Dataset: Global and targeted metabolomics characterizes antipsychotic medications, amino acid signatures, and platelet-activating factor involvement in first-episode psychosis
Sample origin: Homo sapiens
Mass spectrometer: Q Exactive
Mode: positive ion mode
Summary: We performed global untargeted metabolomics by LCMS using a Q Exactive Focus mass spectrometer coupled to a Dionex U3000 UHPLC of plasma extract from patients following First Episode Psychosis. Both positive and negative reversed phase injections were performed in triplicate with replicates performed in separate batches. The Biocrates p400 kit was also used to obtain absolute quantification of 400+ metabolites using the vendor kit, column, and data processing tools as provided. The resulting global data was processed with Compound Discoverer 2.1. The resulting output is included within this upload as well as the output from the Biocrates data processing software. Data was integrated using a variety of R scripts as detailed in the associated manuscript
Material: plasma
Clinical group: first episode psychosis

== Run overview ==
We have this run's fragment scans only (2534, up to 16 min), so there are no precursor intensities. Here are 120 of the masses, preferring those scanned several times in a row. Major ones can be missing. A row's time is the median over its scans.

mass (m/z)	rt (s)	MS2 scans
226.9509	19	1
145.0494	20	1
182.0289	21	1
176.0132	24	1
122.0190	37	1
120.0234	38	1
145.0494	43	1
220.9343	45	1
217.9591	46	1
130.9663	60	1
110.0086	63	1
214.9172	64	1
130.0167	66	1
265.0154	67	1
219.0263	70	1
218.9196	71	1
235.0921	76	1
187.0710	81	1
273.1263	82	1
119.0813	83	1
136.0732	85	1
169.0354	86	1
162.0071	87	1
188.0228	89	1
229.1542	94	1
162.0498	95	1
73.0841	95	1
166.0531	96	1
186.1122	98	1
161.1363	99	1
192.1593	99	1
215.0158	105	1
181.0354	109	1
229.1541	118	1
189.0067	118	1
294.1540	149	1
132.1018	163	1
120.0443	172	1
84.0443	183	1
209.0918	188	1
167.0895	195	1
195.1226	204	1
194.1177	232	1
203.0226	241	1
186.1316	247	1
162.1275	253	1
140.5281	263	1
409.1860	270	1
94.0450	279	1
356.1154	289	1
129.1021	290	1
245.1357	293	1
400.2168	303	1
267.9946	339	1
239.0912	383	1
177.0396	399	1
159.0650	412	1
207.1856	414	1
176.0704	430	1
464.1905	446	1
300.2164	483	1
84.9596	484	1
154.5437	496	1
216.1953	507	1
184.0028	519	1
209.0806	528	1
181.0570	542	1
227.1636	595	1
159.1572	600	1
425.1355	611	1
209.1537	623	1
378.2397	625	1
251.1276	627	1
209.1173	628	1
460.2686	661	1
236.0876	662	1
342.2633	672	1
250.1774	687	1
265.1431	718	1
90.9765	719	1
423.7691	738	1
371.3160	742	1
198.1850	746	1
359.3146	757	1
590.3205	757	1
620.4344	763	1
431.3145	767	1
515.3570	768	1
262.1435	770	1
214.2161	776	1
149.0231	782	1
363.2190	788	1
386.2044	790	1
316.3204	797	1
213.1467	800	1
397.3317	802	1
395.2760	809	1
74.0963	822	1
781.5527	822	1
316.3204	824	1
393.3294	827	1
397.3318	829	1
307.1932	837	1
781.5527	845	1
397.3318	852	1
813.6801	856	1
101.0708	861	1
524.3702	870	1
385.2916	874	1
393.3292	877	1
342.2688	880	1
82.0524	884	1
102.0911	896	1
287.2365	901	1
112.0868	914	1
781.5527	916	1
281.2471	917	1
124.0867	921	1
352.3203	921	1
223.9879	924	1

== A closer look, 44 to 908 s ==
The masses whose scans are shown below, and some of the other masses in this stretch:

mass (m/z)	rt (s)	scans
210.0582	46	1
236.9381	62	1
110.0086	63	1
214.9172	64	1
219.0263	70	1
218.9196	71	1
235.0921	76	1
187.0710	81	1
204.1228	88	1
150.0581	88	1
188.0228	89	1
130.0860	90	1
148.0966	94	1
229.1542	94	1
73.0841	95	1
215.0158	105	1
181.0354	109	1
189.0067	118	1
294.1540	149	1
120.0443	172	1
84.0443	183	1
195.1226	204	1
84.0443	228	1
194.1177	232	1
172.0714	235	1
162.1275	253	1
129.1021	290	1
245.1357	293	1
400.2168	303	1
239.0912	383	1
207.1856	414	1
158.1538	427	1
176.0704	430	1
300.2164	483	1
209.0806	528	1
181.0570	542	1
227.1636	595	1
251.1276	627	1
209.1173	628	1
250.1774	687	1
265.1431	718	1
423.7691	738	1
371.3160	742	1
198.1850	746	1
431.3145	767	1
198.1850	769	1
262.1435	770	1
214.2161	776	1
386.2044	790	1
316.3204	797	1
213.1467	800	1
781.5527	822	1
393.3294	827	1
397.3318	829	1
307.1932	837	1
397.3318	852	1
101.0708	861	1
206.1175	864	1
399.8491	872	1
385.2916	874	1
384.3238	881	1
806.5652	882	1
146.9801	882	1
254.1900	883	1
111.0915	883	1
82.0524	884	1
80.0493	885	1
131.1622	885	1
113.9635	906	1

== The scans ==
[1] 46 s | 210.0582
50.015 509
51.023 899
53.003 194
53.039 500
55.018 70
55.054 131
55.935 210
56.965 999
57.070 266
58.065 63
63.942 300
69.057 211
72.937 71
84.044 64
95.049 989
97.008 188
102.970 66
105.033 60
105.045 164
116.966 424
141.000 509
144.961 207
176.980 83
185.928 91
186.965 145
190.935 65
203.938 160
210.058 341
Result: Ion formula C10H12NO2S+; adduct and structure open. This ion alone may not settle the call. (p = 0.91).
Assigned peaks:
  210.058 = C10H12NO2S+ precursor
  141.000 = C6H5O2S+
  105.033 = C7H5O+
  95.049 = C6H7O+
  84.044 = C4H6NO+
  58.065 = C3H8N+
  57.070 = C4H9+
  55.054 = C4H7+
  55.018 = C3H3O+
  53.039 = C4H5+
  53.003 = C3HO+
  51.023 = C4H3+
  50.015 = C4H2+•

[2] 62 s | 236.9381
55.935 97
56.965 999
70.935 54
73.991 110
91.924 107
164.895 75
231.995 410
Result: Likely inorganic or metal-containing ion. (p = 0.80)

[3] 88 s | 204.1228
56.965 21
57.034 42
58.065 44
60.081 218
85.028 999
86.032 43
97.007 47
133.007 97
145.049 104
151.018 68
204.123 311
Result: Ion formula C9H18NO4+; adduct and structure open. (p = 1.00).
Assigned peaks:
  204.123 = C9H18NO4+ precursor
  145.049 = C6H9O4+
  85.028 = C4H5O2+
  60.081 = C3H10N+
  58.065 = C3H8N+
  57.034 = C3H5O+

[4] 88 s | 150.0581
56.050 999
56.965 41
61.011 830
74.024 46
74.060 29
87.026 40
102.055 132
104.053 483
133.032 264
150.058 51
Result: C5H11NO2S, seen as [M+H]+. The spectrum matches Methionine, CSCCC(N)C(=O)O (MSI level 2).
Assigned peaks:
  150.058 = C5H12NO2S+ precursor
  133.032 = C5H9O2S+
  104.053 = C4H10NS+
  102.055 = C4H8NO2+
  87.026 = C4H7S+
  74.060 = C3H8NO+
  74.024 = C2H4NO2+
  61.011 = C2H5S+
  56.050 = C3H6N+

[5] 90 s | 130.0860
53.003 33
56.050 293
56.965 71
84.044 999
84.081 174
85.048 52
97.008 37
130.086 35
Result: Ion formula C6H12NO2+; adduct and structure open. (p = 1.00).
Assigned peaks:
  130.086 = C6H12NO2+ precursor
  84.081 = C5H10N+
  84.044 = C4H6NO+
  56.050 = C3H6N+

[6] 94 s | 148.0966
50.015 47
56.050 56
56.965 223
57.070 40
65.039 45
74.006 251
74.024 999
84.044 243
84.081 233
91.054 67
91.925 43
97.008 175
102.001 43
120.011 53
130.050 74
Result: Ion formula C6H14NO3+; adduct and structure open. (p = 1.00). Class: Carboxylic acids and derivatives.
Assigned peaks:
  84.081 = C5H10N+
  84.044 = C4H6NO+
  74.024 = C2H4NO2+
  65.039 = C5H5+
  56.050 = C3H6N+

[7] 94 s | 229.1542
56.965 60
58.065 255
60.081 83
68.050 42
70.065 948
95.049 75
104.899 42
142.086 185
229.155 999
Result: Ion formula C11H21N2O3+; adduct and structure open. (p = 1.00).
Assigned peaks:
  229.155 = C11H21N2O3+ precursor
  142.086 = C7H12NO2+
  95.049 = C6H7O+
  70.065 = C4H8N+
  68.050 = C4H6N+
  60.081 = C3H10N+
  58.065 = C3H8N+

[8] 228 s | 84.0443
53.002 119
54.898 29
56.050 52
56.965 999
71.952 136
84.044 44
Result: Best ion formula, uncertain: C4H6NO+. This spectrum alone may not be enough to confirm it. Some main peaks are unassigned, so the spectrum may be mixed.

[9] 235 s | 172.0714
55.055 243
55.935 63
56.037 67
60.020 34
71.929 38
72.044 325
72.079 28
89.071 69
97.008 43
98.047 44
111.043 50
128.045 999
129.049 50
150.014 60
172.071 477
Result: [M+H]+ of C6H9N3O3, probably Metronidazole, Cc1ncc([N+](=O)[O-])n1CCO. (p = 0.75).
Assigned peaks:
  172.071 = C6H10N3O3+ precursor
  128.045 = C4H6N3O2+
  89.071 = C3H9N2O+
  72.044 = C3H6NO+
  55.055 = C4H7+
Chance of each structure for C6H9N3O3 [M+H]+:
  Metronidazole, Cc1ncc([N+](=O)[O-])n1CCO 75%
  none of these 25%

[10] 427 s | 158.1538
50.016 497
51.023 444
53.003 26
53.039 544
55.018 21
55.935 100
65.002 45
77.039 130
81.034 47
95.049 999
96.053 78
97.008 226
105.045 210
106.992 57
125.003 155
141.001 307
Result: Best ion formula, uncertain: C9H20NO+. This spectrum alone may not be enough to confirm it. Some main peaks are unassigned, so the spectrum may be mixed.

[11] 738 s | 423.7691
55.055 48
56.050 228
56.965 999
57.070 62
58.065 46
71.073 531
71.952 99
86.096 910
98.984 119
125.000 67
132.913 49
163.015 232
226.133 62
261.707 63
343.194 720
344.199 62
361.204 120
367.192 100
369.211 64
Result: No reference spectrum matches. Formula: undetermined. Small ions: 86.096 C5H12N+, 57.070 C4H9+, 56.050 C3H6N+. Possible markers: 86.096 (leucine or isoleucine immonium).

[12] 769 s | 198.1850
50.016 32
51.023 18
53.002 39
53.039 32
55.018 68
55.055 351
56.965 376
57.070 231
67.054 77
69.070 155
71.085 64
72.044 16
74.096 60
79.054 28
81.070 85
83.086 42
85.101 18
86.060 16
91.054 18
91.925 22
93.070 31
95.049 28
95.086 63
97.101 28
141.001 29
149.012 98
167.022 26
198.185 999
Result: Likely formula C12H23NO ([M+H]+, ion C12H24NO+). (p = 0.91).
Assigned peaks:
  198.185 = C12H24NO+ precursor
  97.101 = C7H13+
  95.086 = C7H11+
  95.049 = C6H7O+
  93.070 = C7H9+
  91.054 = C7H7+
  86.060 = C4H8NO+
  85.101 = C6H13+
  83.086 = C6H11+
  81.070 = C6H9+
  79.054 = C6H7+
  74.096 = C4H12N+
  72.044 = C3H6NO+
  71.085 = C5H11+
  69.070 = C5H9+
  67.054 = C5H7+
  57.070 = C4H9+
  55.055 = C4H7+
  55.018 = C3H3O+
  53.039 = C4H5+
  53.002 = C3HO+
  51.023 = C4H3+

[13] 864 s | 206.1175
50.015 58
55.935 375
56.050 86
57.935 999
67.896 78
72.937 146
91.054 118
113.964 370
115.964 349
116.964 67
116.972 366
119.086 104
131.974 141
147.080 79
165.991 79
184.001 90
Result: Best ion formula, uncertain: C12H16NO2+. This spectrum alone may not be enough to confirm it. Some main peaks are unassigned, so the spectrum may be mixed.

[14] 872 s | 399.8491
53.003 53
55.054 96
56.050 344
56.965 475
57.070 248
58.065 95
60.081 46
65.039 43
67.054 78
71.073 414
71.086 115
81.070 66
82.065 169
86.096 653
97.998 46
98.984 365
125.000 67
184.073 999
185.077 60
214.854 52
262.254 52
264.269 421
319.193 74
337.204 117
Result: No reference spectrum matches. Formula: undetermined. Small ions: 86.096 C5H12N+, 82.065 C5H8N+, 81.070 C6H9+, 71.086 C5H11+, 67.054 C5H7+, 58.065 C3H8N+, 57.070 C4H9+, 56.050 C3H6N+, 55.054 C4H7+.

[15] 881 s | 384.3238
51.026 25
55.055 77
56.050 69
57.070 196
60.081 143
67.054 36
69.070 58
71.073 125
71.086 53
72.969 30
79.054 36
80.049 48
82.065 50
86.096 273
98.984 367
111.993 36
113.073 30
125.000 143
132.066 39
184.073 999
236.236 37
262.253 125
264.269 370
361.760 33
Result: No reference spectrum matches. Formula: undetermined. Small ions: 86.096 C5H12N+, 71.086 C5H11+, 69.070 C5H9+, 60.081 C3H10N+, 57.070 C4H9+, 56.050 C3H6N+, 55.055 C4H7+.

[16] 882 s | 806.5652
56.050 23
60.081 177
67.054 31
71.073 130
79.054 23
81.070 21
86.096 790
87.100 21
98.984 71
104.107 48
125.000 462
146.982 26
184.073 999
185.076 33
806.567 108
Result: Likely the lipid PC 38:6 (C46H80NO8P, [M+H]+). (p = 0.81).
Assigned peaks:
  806.567 = C46H81NO8P+ precursor
  184.073 = C5H15NO4P+
  125.000 = C2H6O4P+
  104.107 = C5H14NO+
  98.984 = H4O4P+
  86.096 = C5H12N+
  60.081 = C3H10N+

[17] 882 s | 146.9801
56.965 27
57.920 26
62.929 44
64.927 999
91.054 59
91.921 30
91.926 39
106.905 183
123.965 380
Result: Likely inorganic or metal-containing ion. (p = 0.80)

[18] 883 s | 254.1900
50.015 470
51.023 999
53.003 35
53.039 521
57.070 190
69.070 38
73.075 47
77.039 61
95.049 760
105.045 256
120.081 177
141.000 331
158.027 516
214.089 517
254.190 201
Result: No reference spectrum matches. Formula: undetermined. Small ions: 120.081 C8H10N+, 77.039 C6H5+, 57.070 C4H9+, 53.039 C4H5+, 51.023 C4H3+. Possible markers: 120.081 (phenylalanine immonium).

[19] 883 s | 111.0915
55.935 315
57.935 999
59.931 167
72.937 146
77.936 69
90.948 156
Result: Likely inorganic or metal-containing ion. (p = 0.80)

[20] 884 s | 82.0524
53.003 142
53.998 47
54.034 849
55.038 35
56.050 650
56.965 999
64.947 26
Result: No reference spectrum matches. Formula: undetermined. Small ions: 54.034 C3H4N+.

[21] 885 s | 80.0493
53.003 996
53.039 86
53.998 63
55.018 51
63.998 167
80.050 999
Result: Ion formula C5H6N+; adduct and structure open. This scan alone may not settle the call. Some main peaks are unassigned, so the spectrum may be mixed.

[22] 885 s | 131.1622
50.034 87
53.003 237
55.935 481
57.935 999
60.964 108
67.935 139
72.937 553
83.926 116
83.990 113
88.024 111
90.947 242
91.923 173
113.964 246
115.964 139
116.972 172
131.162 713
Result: Likely inorganic or metal-containing ion. (p = 0.80)

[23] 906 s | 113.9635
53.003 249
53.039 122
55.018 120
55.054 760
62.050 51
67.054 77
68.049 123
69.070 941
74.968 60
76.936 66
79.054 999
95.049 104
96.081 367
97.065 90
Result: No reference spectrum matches. Formula: undetermined.

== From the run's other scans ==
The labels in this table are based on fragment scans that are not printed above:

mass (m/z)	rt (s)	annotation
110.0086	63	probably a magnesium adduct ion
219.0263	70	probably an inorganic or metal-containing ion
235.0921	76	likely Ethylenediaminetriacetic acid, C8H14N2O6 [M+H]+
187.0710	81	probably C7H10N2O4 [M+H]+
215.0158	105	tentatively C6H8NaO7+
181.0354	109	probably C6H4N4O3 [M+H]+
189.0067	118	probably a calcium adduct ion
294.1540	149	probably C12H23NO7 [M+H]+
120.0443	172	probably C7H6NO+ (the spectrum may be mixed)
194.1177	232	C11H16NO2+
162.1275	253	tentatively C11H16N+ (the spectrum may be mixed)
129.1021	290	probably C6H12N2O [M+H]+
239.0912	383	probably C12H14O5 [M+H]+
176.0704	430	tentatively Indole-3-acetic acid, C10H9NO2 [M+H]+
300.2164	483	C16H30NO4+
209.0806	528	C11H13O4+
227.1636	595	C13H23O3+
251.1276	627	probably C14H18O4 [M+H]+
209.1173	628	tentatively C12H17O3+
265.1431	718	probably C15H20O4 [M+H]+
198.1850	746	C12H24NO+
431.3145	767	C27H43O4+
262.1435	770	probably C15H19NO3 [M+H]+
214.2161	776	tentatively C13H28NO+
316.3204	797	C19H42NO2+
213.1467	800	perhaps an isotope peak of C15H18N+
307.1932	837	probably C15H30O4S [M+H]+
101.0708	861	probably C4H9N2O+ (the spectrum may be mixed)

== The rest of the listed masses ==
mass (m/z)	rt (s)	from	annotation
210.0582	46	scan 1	probably C10H12NO2S+
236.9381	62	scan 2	probably an inorganic or metal-containing ion
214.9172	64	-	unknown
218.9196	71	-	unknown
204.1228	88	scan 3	C9H18NO4+
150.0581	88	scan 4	putatively Methionine, C5H11NO2S [M+H]+
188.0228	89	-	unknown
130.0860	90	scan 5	C6H12NO2+
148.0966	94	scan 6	C6H14NO3+
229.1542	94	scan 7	C11H21N2O3+
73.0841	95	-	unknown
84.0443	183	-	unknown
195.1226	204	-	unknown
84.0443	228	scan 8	tentatively C4H6NO+ (the spectrum may be mixed)
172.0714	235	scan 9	likely Metronidazole, C6H9N3O3 [M+H]+
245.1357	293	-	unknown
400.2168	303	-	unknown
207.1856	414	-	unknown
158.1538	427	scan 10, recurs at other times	tentatively C9H20NO+ (the spectrum may be mixed) (perhaps background, or a peak's tail)
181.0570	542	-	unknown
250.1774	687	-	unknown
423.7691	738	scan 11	unknown
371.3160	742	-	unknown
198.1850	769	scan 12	probably C12H23NO [M+H]+
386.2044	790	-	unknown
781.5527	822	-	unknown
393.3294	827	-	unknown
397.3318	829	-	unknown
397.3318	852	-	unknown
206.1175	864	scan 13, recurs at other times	tentatively C12H16NO2+ (the spectrum may be mixed) (perhaps background, or a peak's tail)
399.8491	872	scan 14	unknown
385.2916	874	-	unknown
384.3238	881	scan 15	unknown
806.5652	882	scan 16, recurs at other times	likely PC 38:6, C46H80NO8P [M+H]+ (perhaps background, or a peak's tail)
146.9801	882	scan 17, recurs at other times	probably an inorganic or metal-containing ion (perhaps background, or a peak's tail)
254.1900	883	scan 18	unknown
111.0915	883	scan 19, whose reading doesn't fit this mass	unknown
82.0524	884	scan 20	unknown
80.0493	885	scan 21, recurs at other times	probably C5H6N+ (the spectrum may be mixed) (perhaps background, or a peak's tail)
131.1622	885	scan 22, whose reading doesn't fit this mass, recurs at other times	unknown (perhaps background, or a peak's tail)
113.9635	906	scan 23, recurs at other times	unknown (perhaps background, or a peak's tail)